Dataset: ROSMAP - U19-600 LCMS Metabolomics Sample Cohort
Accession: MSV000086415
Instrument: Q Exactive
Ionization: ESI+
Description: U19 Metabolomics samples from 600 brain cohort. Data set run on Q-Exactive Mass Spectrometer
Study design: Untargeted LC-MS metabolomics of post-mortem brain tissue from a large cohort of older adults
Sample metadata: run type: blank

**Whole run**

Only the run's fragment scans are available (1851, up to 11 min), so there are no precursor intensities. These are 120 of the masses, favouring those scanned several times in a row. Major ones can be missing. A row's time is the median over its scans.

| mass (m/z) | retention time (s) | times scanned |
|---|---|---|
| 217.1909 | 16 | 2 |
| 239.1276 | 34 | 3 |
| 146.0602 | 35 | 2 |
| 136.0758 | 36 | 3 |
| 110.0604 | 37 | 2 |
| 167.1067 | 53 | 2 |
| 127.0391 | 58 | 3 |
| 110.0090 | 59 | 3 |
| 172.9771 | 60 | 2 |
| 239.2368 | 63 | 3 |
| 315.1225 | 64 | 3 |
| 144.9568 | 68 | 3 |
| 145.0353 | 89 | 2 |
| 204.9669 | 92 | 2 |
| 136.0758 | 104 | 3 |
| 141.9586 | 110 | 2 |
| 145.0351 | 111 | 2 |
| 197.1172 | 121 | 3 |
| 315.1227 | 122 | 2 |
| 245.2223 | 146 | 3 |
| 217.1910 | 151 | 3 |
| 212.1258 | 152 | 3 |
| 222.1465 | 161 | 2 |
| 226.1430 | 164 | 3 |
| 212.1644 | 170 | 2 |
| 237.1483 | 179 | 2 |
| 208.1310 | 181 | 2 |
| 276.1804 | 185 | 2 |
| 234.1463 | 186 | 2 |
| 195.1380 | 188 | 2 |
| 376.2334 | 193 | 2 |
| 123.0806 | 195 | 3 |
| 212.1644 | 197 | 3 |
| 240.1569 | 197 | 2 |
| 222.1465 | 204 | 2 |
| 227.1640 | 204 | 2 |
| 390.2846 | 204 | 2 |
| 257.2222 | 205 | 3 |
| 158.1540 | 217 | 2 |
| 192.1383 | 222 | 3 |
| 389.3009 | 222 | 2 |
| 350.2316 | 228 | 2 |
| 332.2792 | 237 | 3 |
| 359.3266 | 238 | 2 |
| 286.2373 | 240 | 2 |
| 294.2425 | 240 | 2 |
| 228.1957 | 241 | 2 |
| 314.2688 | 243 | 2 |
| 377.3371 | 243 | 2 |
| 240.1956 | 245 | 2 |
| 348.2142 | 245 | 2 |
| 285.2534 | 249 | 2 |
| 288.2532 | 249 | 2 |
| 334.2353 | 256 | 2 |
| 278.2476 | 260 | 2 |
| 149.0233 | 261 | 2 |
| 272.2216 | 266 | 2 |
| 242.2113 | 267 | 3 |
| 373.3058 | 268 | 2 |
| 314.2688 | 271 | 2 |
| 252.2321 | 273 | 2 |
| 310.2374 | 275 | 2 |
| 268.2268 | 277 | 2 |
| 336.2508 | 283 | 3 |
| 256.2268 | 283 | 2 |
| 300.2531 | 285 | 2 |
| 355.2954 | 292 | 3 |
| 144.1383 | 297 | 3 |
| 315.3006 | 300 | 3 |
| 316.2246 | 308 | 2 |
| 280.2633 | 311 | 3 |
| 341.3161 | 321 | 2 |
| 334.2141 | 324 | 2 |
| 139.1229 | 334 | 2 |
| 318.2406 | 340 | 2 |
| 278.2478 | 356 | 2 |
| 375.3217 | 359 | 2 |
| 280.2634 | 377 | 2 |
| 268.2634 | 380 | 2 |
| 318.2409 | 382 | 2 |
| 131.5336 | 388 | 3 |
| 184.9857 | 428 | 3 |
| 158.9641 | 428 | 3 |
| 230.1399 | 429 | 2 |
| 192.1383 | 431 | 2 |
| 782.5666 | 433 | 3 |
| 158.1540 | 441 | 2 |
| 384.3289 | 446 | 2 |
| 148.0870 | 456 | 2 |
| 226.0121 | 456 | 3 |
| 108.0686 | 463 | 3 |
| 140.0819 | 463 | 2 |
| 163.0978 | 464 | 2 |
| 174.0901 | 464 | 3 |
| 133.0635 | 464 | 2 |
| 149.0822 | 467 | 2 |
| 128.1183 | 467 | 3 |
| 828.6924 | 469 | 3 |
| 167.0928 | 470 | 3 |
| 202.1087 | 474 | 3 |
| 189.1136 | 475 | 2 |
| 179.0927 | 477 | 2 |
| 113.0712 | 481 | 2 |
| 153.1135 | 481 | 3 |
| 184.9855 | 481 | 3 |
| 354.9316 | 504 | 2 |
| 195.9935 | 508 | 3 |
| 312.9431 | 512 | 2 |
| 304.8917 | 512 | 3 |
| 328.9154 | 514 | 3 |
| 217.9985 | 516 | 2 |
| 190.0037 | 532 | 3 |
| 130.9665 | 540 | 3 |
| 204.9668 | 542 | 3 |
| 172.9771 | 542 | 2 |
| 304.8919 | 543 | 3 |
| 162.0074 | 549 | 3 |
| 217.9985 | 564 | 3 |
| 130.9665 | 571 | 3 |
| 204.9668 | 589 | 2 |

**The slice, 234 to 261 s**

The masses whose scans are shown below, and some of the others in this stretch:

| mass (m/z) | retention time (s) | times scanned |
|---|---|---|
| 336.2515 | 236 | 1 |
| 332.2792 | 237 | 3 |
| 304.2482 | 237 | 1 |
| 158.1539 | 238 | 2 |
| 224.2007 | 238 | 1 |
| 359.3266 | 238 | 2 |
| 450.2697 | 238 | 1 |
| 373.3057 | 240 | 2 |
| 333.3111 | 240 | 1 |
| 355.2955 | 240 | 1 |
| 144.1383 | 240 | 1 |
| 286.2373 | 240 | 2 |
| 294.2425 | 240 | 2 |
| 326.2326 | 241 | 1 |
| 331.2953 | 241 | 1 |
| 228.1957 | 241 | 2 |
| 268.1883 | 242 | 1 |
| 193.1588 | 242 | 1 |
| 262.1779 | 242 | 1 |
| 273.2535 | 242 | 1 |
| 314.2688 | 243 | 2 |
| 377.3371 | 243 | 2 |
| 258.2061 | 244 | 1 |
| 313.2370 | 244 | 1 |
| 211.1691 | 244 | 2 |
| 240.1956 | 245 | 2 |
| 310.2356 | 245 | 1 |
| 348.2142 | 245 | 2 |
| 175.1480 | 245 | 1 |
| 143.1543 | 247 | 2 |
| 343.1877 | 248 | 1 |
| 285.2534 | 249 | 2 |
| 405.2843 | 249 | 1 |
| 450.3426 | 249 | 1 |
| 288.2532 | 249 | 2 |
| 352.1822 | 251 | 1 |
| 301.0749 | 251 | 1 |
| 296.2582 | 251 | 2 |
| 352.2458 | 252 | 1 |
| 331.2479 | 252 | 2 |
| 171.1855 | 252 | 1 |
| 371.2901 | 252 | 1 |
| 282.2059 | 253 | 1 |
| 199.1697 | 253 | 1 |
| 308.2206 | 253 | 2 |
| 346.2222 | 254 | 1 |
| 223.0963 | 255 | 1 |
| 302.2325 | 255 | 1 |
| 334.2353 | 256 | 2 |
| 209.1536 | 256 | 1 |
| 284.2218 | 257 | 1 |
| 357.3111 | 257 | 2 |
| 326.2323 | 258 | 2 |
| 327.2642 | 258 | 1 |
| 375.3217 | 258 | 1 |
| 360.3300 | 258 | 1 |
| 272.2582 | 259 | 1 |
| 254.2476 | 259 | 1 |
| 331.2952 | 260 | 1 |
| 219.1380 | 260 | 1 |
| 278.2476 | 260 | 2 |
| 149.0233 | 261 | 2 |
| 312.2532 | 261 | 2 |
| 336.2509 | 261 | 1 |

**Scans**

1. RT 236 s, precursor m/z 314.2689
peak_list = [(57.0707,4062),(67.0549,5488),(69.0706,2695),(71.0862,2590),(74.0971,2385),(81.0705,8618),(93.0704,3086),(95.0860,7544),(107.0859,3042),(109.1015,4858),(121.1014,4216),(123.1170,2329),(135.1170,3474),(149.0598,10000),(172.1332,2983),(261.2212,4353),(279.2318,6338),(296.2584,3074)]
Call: Ion formula C18H36NO3+; adduct and structure open.
Fragment ions:
57.0707 = C4H9+
67.0549 = C5H7+
69.0706 = C5H9+
71.0862 = C5H11+
81.0705 = C6H9+
93.0704 = C7H9+
95.0860 = C7H11+
107.0859 = C8H11+
109.1015 = C8H13+
123.1170 = C9H15+
135.1170 = C10H15+
172.1332 = C9H18NO2+
261.2212 = C18H29O+ (loss of 2 H2O + NH3)
279.2318 = C18H31O2+ (loss of H2O + NH3)
296.2584 = C18H34NO2+ (loss of H2O)

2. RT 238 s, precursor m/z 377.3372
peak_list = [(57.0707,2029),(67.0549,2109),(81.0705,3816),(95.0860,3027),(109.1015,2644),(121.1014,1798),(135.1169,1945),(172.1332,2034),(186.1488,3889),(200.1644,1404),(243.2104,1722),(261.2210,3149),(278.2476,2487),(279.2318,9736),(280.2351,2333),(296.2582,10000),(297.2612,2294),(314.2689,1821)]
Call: Low-mass fragments fit 135.1169 C10H15+, 109.1015 C8H13+, 95.0860 C7H11+, 81.0705 C6H9+, 67.0549 C5H7+.

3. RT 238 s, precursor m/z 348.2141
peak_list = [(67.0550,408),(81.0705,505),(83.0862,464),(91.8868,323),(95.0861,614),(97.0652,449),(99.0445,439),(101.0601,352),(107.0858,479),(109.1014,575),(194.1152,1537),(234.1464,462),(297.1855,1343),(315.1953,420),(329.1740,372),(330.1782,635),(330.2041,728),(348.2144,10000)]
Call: Tentative composition C18H31NNaO4+.
Fragment ions:
67.0550 = C5H7+
81.0705 = C6H9+
83.0862 = C6H11+
95.0861 = C7H11+
97.0652 = C6H9O+
99.0445 = C5H7O2+
101.0601 = C5H9O2+
107.0858 = C8H11+
109.1014 = C8H13+
194.1152 = C9H17NNaO2+
234.1464 = C12H21NNaO2+
330.2041 = C18H29NNaO3+ (loss of H2O)
348.2144 = C18H31NNaO4+ (precursor)

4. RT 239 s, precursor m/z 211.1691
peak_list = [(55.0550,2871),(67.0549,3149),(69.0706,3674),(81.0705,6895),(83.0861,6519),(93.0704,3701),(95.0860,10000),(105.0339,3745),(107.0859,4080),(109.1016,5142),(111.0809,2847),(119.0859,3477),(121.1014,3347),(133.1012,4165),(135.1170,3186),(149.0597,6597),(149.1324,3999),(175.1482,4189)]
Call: Ion formula C13H23O2+; adduct and structure open.
Fragment ions:
55.0550 = C4H7+
67.0549 = C5H7+
69.0706 = C5H9+
81.0705 = C6H9+
83.0861 = C6H11+
93.0704 = C7H9+
95.0860 = C7H11+
107.0859 = C8H11+
109.1016 = C8H13+
111.0809 = C7H11O+
133.1012 = C10H13+
135.1170 = C10H15+ (loss of C3H8O2)
149.1324 = C11H17+ (loss of C2H6O2)
175.1482 = C13H19+ (loss of 2 H2O)

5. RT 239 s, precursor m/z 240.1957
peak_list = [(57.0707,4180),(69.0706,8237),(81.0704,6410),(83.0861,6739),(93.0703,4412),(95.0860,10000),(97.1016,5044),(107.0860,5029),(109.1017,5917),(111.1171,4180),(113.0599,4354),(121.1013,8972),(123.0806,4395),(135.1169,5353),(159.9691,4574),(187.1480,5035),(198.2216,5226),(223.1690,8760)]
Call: Ion formula C14H26NO2+; adduct and structure open.
Fragment ions:
57.0707 = C4H9+
69.0706 = C5H9+
81.0704 = C6H9+
83.0861 = C6H11+
93.0703 = C7H9+
95.0860 = C7H11+
97.1016 = C7H13+
107.0860 = C8H11+
109.1017 = C8H13+
111.1171 = C8H15+
113.0599 = C6H9O2+
123.0806 = C8H11O+
135.1169 = C10H15+
187.1480 = C14H19+ (loss of 2 H2O + NH3)
223.1690 = C14H23O2+ (loss of NH3)

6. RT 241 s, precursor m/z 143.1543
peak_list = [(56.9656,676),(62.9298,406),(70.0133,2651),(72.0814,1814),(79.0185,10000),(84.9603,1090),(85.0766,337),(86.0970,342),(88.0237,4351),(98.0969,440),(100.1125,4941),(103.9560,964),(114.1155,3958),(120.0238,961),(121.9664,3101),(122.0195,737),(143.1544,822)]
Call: Likely formula C8H18N2 ([M+H]+, ion C8H19N2+). Some main peaks are unassigned, so the spectrum may be mixed.

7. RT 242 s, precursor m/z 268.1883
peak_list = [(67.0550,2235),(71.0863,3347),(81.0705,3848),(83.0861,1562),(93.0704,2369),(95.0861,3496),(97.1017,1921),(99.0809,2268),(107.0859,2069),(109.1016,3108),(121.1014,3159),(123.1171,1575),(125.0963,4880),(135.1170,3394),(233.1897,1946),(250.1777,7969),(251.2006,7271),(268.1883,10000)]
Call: Losses from the precursor: H2O to 250.1777. Low-mass fragments fit 99.0809 C6H11O+, 97.1017 C7H13+, 83.0861 C6H11+, 71.0863 C5H11+.

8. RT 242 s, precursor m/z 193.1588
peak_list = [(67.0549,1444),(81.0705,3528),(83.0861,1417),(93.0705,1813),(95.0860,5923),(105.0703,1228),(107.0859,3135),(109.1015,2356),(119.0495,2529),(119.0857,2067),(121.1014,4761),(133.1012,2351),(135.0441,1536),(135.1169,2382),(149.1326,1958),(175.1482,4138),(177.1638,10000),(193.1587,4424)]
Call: Ion formula C13H21O+; adduct and structure open.
Fragment ions:
67.0549 = C5H7+
81.0705 = C6H9+
83.0861 = C6H11+
93.0705 = C7H9+
95.0860 = C7H11+ (loss of C6H10O)
105.0703 = C8H9+ (loss of C5H12O)
107.0859 = C8H11+ (loss of C5H10O)
109.1015 = C8H13+ (loss of C5H8O)
119.0857 = C9H11+ (loss of C4H10O)
133.1012 = C10H13+ (loss of C3H8O)
135.1169 = C10H15+ (loss of C3H6O)
149.1326 = C11H17+ (loss of C2H4O)
175.1482 = C13H19+ (loss of H2O)
193.1587 = C13H21O+ (precursor)

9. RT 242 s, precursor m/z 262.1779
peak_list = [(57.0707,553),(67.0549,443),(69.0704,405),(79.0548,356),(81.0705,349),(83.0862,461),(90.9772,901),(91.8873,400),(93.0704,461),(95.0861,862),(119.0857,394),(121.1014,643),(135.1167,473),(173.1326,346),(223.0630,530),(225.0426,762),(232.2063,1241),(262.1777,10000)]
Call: Ion formula C14H25NNaO2+; adduct and structure open. Another ion of the same compound would help confirm this.
Fragment ions:
57.0707 = C4H9+
67.0549 = C5H7+
69.0704 = C5H9+
79.0548 = C6H7+
81.0705 = C6H9+
83.0862 = C6H11+
93.0704 = C7H9+
95.0861 = C7H11+
119.0857 = C9H11+
135.1167 = C10H15+
173.1326 = C13H17+
262.1777 = C14H25NNaO2+ (precursor)

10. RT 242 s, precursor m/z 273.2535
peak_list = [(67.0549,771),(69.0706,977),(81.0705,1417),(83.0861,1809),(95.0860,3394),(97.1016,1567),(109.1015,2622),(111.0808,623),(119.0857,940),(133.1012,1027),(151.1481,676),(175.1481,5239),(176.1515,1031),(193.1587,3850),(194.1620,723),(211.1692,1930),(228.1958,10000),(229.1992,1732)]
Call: Tentative composition C15H33N2O2+. This spectrum alone may not be enough to confirm it.
Fragment ions:
67.0549 = C5H7+
69.0706 = C5H9+
81.0705 = C6H9+
83.0861 = C6H11+
95.0860 = C7H11+
97.1016 = C7H13+
109.1015 = C8H13+
111.0808 = C7H11O+
119.0857 = C9H11+
133.1012 = C10H13+
228.1958 = C13H26NO2+ (loss of C2H7N)

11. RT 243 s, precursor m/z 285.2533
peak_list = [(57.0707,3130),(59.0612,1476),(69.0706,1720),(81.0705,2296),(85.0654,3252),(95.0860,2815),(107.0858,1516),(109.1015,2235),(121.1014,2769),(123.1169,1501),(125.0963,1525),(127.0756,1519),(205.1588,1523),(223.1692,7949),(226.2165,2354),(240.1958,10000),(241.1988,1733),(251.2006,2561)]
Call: Tentative composition C16H33N2O2+. Another ion of the same compound would help confirm this.
Fragment ions:
57.0707 = C4H9+
59.0612 = C2H7N2+
69.0706 = C5H9+
81.0705 = C6H9+
85.0654 = C5H9O+
95.0860 = C7H11+
107.0858 = C8H11+
109.1015 = C8H13+
123.1169 = C9H15+
125.0963 = C8H13O+
127.0756 = C7H11O2+
226.2165 = C14H28NO+ (loss of C2H5NO)
240.1958 = C14H26NO2+ (loss of C2H7N)

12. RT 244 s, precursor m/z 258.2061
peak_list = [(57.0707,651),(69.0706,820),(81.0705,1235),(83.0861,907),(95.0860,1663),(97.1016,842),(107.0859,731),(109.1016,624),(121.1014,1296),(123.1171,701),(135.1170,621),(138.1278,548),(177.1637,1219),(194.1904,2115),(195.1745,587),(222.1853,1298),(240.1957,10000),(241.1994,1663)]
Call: Likely formula C14H27NO3 ([M+H]+, ion C14H28NO3+). Class: Fatty Acyls.
Fragment ions:
57.0707 = C4H9+
69.0706 = C5H9+
81.0705 = C6H9+
83.0861 = C6H11+
95.0860 = C7H11+
97.1016 = C7H13+
107.0859 = C8H11+
109.1016 = C8H13+
123.1171 = C9H15+
135.1170 = C10H15+
138.1278 = C9H16N+
177.1637 = C13H21+
194.1904 = C13H24N+ (loss of CH2O2 + H2O)
195.1745 = C13H23O+ (loss of CH5NO2)
222.1853 = C14H24NO+ (loss of 2 H2O)
240.1957 = C14H26NO2+ (loss of H2O)
Possible structures for C14H27NO3 [M+H]+ (probability):
0.16 14-amino-14-oxotetradecanoic acid, NC(=O)CCCCCCCCCCCCC(=O)O (in silico)
0.84 something else

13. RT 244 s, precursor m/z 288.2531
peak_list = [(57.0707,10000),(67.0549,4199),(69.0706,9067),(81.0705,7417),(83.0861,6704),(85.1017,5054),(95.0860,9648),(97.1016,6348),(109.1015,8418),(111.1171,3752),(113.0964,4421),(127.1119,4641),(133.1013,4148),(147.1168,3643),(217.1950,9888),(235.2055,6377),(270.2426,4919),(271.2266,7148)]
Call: Ion formula C16H34NO3+; adduct and structure open.
Fragment ions:
57.0707 = C4H9+
67.0549 = C5H7+
69.0706 = C5H9+
81.0705 = C6H9+
83.0861 = C6H11+
85.1017 = C6H13+
95.0860 = C7H11+
97.1016 = C7H13+
109.1015 = C8H13+
111.1171 = C8H15+
113.0964 = C7H13O+
127.1119 = C8H15O+
133.1013 = C10H13+
147.1168 = C11H15+
217.1950 = C16H25+
235.2055 = C16H27O+ (loss of 2 H2O + NH3)
270.2426 = C16H32NO2+ (loss of H2O)
271.2266 = C16H31O3+ (loss of NH3)

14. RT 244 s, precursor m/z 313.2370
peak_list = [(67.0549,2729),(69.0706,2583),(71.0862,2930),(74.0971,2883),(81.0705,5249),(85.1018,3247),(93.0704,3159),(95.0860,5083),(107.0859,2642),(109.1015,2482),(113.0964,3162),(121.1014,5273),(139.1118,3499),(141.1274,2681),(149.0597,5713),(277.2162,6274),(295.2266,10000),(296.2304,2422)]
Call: Ion formula C18H33O4+; adduct and structure open.
Fragment ions:
67.0549 = C5H7+
69.0706 = C5H9+
71.0862 = C5H11+
81.0705 = C6H9+
85.1018 = C6H13+
93.0704 = C7H9+
95.0860 = C7H11+
107.0859 = C8H11+
109.1015 = C8H13+
113.0964 = C7H13O+
139.1118 = C9H15O+
141.1274 = C9H17O+
149.0597 = C9H9O2+
277.2162 = C18H29O2+ (loss of 2 H2O)

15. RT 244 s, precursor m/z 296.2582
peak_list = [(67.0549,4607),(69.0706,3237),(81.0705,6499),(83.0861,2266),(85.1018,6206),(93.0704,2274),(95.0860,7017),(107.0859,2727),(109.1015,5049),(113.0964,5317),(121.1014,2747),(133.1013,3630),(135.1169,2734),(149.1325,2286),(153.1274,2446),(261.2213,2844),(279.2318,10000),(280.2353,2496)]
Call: Ion formula C18H34NO2+; adduct and structure open.
Fragment ions:
67.0549 = C5H7+
69.0706 = C5H9+
81.0705 = C6H9+
83.0861 = C6H11+
85.1018 = C6H13+
93.0704 = C7H9+
95.0860 = C7H11+
107.0859 = C8H11+
109.1015 = C8H13+
113.0964 = C7H13O+
133.1013 = C10H13+
135.1169 = C10H15+
149.1325 = C11H17+
153.1274 = C10H17O+
261.2213 = C18H29O+ (loss of H2O + NH3)
279.2318 = C18H31O2+ (loss of NH3)

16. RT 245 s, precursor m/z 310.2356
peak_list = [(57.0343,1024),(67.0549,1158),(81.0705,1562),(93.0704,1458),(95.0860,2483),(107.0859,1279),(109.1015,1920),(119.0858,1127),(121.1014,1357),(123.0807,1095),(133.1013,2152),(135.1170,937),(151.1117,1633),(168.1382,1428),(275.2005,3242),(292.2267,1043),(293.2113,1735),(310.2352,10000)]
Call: Ion formula C16H33NNaO3+; adduct and structure open. Another ion of the same compound would help confirm this.
Fragment ions:
57.0343 = C3H5O+
67.0549 = C5H7+
81.0705 = C6H9+
93.0704 = C7H9+
95.0860 = C7H11+
107.0859 = C8H11+
109.1015 = C8H13+
119.0858 = C9H11+
123.0807 = C8H11O+
133.1013 = C10H13+
135.1170 = C10H15+
151.1117 = C10H15O+
168.1382 = C10H18NO+
310.2352 = C16H33NNaO3+ (precursor)

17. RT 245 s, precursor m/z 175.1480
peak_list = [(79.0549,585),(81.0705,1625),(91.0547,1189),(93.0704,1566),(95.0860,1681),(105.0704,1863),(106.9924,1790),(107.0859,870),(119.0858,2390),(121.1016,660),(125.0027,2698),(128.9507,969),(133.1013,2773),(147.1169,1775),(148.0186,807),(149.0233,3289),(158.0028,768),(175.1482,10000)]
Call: Ion formula C13H19+; adduct and structure open. May be an in-source fragment.
Fragment ions:
79.0549 = C6H7+ (loss of C7H12)
81.0705 = C6H9+ (loss of C7H10)
91.0547 = C7H7+ (loss of C6H12)
93.0704 = C7H9+ (loss of C6H10)
95.0860 = C7H11+ (loss of C6H8)
105.0704 = C8H9+ (loss of C5H10)
107.0859 = C8H11+ (loss of C5H8)
119.0858 = C9H11+ (loss of C4H8)
133.1013 = C10H13+ (loss of C3H6)
147.1169 = C11H15+ (loss of C2H4)
175.1482 = C13H19+ (precursor)

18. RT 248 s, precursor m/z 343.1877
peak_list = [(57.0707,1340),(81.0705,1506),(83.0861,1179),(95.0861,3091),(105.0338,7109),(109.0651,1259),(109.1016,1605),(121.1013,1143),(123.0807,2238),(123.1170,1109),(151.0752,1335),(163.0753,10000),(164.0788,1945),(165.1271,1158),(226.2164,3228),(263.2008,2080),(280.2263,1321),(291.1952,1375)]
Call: Tentative composition C19H28NaO4+.
Fragment ions:
57.0707 = C4H9+
81.0705 = C6H9+
83.0861 = C6H11+
95.0861 = C7H11+
105.0338 = C7H5O+
109.0651 = C7H9O+
109.1016 = C8H13+
123.0807 = C8H11O+
123.1170 = C9H15+
151.0752 = C9H11O2+
163.0753 = C10H11O2+
165.1271 = C11H17O+
263.2008 = C17H27O2+ (loss of C2HNaO2)

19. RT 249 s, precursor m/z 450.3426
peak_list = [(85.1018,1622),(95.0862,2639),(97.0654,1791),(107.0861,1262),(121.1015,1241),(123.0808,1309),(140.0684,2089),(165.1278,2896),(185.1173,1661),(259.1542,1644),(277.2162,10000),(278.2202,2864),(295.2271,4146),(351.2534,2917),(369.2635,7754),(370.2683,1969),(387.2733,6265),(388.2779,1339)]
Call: Low-mass fragments fit 165.1278 C11H17O+, 123.0808 C8H11O+, 107.0861 C8H11+, 97.0654 C6H9O+, 95.0862 C7H11+, 85.1018 C6H13+.

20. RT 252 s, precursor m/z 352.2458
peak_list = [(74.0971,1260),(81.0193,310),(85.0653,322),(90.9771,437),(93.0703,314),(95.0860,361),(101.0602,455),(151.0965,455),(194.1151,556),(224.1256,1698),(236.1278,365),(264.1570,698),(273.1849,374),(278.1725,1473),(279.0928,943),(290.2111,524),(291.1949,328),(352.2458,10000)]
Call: Tentative composition C18H35NNaO4+.
Fragment ions:
74.0971 = C4H12N+
85.0653 = C5H9O+
93.0703 = C7H9+
95.0860 = C7H11+
101.0602 = C5H9O2+
151.0965 = C6H15O4+
194.1151 = C9H17NNaO2+
224.1256 = C10H19NNaO3+
264.1570 = C13H23NNaO3+ (loss of C5H12O)
291.1949 = C16H28NaO3+ (loss of C2H7NO)
352.2458 = C18H35NNaO4+ (precursor)

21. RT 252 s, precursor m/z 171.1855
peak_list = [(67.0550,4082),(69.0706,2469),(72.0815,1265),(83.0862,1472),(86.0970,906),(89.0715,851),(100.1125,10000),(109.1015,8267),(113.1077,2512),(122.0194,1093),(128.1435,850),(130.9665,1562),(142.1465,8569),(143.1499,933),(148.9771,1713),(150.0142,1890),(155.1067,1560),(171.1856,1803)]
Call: Likely formula C10H22N2 ([M+H]+, ion C10H23N2+).
Fragment ions:
67.0550 = C5H7+
69.0706 = C5H9+
72.0815 = C4H10N+ (loss of C6H13N)
83.0862 = C6H11+ (loss of C4H12N2)
86.0970 = C5H12N+ (loss of C5H11N)
100.1125 = C6H14N+ (loss of C4H9N)
113.1077 = C6H13N2+ (loss of C4H10)
128.1435 = C8H18N+ (loss of C2H5N)
171.1856 = C10H23N2+ (precursor)
Possible structures for C10H22N2 [M+H]+ (probability):
0.16 N,N,N',N'-tetraethylethene-1,2-diamine, CCN(C=CN(CC)CC)CC
0.84 something else

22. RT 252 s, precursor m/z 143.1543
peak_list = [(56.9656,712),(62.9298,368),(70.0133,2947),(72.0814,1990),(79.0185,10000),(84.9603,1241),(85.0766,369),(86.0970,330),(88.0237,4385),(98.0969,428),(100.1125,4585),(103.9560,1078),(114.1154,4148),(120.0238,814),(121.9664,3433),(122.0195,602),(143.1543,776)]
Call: Likely formula C8H18N2 ([M+H]+, ion C8H19N2+). Some main peaks are unassigned, so the spectrum may be mixed.

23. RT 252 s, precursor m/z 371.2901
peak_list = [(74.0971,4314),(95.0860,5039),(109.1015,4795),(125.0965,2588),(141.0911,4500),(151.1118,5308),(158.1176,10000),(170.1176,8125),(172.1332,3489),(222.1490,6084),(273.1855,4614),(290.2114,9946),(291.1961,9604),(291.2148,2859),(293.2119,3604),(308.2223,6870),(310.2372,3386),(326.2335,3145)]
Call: Tentative composition C20H39N2O4+. Another ion of the same compound would help confirm this.
Fragment ions:
74.0971 = C4H12N+
95.0860 = C7H11+
109.1015 = C8H13+
125.0965 = C8H13O+
141.0911 = C8H13O2+
151.1118 = C10H15O+
158.1176 = C8H16NO2+
170.1176 = C9H16NO2+
172.1332 = C9H18NO2+
290.2114 = C18H28NO2+
293.2119 = C18H29O3+
308.2223 = C18H30NO3+
326.2335 = C18H32NO4+ (loss of C2H7N)

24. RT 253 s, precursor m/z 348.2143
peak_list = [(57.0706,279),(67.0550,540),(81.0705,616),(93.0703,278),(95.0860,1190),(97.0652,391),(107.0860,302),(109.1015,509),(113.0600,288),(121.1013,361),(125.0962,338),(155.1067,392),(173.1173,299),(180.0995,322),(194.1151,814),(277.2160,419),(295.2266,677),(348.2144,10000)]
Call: Tentative composition C18H31NNaO4+.
Fragment ions:
57.0706 = C4H9+
67.0550 = C5H7+
81.0705 = C6H9+
93.0703 = C7H9+
95.0860 = C7H11+
97.0652 = C6H9O+
107.0860 = C8H11+
109.1015 = C8H13+
113.0600 = C6H9O2+
125.0962 = C8H13O+
155.1067 = C9H15O2+
173.1173 = C9H17O3+
180.0995 = C8H15NNaO2+
194.1151 = C9H17NNaO2+
348.2144 = C18H31NNaO4+ (precursor)

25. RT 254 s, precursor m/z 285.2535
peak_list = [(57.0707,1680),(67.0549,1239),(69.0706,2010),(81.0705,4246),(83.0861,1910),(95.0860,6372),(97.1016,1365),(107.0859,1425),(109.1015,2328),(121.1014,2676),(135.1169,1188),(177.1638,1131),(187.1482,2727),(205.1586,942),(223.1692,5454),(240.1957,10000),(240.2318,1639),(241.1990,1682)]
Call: Losses from the precursor: CH3NO to 240.2318, C2H7N to 240.1957. Low-mass fragments fit 135.1169 C10H15+, 109.1015 C8H13+, 97.1016 C7H13+, 95.0860 C7H11+, 83.0861 C6H11+, 81.0705 C6H9+, 69.0706 C5H9+, 67.0549 C5H7+.

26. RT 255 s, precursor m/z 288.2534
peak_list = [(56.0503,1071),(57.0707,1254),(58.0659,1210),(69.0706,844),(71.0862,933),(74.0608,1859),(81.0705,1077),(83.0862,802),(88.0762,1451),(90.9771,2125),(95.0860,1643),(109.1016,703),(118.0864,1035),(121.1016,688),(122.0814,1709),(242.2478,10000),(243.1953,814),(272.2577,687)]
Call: Ion formula C16H34NO3+; adduct and structure open.
Fragment ions:
57.0707 = C4H9+
69.0706 = C5H9+
71.0862 = C5H11+
81.0705 = C6H9+
83.0862 = C6H11+
95.0860 = C7H11+
109.1016 = C8H13+
242.2478 = C15H32NO+ (loss of CH2O2)
243.1953 = C14H27O3+ (loss of C2H7N)

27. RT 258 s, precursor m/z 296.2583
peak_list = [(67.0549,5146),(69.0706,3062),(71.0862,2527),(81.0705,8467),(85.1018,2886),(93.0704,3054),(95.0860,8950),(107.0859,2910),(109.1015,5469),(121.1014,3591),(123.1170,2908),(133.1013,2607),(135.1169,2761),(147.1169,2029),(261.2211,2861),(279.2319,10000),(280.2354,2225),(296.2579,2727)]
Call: Ion formula C18H34NO2+; adduct and structure open.
Fragment ions:
67.0549 = C5H7+
69.0706 = C5H9+
71.0862 = C5H11+
81.0705 = C6H9+
85.1018 = C6H13+
93.0704 = C7H9+
95.0860 = C7H11+
107.0859 = C8H11+
109.1015 = C8H13+
123.1170 = C9H15+
133.1013 = C10H13+
135.1169 = C10H15+
147.1169 = C11H15+
261.2211 = C18H29O+ (loss of H2O + NH3)
279.2319 = C18H31O2+ (loss of NH3)
296.2579 = C18H34NO2+ (precursor)

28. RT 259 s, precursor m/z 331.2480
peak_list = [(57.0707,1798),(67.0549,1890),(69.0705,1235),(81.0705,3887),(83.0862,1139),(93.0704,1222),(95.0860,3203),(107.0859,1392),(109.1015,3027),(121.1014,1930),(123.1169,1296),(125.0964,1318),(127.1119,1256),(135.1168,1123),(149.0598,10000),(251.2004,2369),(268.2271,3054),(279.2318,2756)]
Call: Ion formula C18H35O5+; adduct and structure open.
Fragment ions:
57.0707 = C4H9+
67.0549 = C5H7+
69.0705 = C5H9+
81.0705 = C6H9+
83.0862 = C6H11+
93.0704 = C7H9+
95.0860 = C7H11+
107.0859 = C8H11+
109.1015 = C8H13+
123.1169 = C9H15+
125.0964 = C8H13O+
127.1119 = C8H15O+
135.1168 = C10H15+
149.0598 = C9H9O2+
251.2004 = C16H27O2+

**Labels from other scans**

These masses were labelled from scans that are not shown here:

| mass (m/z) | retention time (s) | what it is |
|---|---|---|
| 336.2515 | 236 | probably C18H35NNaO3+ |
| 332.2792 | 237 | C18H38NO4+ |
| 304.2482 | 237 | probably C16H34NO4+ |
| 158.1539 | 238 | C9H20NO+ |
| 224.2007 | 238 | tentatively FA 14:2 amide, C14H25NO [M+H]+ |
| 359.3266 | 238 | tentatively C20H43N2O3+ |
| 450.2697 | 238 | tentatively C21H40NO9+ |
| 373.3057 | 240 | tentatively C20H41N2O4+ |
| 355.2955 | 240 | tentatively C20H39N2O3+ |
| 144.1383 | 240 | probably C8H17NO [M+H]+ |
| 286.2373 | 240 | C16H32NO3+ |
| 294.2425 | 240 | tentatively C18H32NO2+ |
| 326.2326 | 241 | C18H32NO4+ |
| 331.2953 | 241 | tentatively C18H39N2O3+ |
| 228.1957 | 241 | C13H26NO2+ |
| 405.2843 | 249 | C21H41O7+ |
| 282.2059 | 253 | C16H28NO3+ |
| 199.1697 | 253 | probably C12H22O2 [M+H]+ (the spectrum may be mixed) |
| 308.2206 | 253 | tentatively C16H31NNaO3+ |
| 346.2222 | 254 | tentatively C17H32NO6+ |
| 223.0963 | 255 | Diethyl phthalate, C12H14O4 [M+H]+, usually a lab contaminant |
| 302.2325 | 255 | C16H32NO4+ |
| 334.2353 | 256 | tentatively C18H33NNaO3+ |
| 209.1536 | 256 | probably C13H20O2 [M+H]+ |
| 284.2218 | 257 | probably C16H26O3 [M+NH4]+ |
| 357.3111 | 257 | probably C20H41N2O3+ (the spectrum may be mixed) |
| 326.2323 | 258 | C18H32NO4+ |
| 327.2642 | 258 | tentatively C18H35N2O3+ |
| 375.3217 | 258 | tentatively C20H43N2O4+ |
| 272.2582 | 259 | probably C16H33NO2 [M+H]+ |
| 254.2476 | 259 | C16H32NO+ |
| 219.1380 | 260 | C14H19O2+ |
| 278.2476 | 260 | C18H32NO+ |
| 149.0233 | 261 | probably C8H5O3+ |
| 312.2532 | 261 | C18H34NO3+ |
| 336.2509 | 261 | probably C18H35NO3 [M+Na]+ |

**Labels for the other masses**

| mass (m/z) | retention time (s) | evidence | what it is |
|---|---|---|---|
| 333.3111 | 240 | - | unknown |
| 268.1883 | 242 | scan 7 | unknown |
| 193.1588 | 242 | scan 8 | C13H21O+ |
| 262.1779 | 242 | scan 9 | probably C14H25NNaO2+ |
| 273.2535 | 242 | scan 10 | tentatively C15H33N2O2+ |
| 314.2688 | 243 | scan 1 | C18H36NO3+ |
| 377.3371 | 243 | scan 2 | unknown |
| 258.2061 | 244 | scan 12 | probably C14H27NO3 [M+H]+ |
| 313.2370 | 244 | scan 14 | C18H33O4+ |
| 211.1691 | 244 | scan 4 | C13H23O2+ |
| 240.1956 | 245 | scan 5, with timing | probably [M+H-H2O]+ of the molecule that gives 258.2061 (C14H27NO3) |
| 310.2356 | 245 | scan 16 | probably C16H33NNaO3+ |
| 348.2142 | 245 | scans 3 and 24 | tentatively C18H31NNaO4+ |
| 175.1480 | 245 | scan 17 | C13H19+ |
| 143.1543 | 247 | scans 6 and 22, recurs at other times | probably C8H18N2 [M+H]+ (the spectrum may be mixed) (perhaps background, or a peak's tail) |
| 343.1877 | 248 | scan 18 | tentatively C19H28NaO4+ |
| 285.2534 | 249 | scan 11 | tentatively C16H33N2O2+ |
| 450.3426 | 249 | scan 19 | unknown |
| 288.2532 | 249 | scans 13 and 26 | C16H34NO3+ |
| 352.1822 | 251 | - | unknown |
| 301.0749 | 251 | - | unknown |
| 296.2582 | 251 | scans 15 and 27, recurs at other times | C18H34NO2+ (perhaps background, or a peak's tail) |
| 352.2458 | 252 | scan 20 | tentatively C18H35NNaO4+ |
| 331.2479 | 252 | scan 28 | C18H35O5+ |
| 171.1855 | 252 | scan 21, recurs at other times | probably C10H22N2 [M+H]+ (perhaps background, or a peak's tail) |
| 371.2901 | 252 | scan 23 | tentatively C20H39N2O4+ |
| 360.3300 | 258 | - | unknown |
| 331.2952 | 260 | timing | probably [M+NH4]+ of the molecule that gives 336.2509 (C18H35NO3) |

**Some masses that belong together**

- At 244 s, 2 masses probably come from one molecule, C14H27NO3: 258.2061 [M+H]+ and 240.1956 [M+H-H2O]+.
- At 261 s, 2 masses probably come from one molecule, C18H35NO3: 336.2509 [M+Na]+ and 331.2952 [M+NH4]+.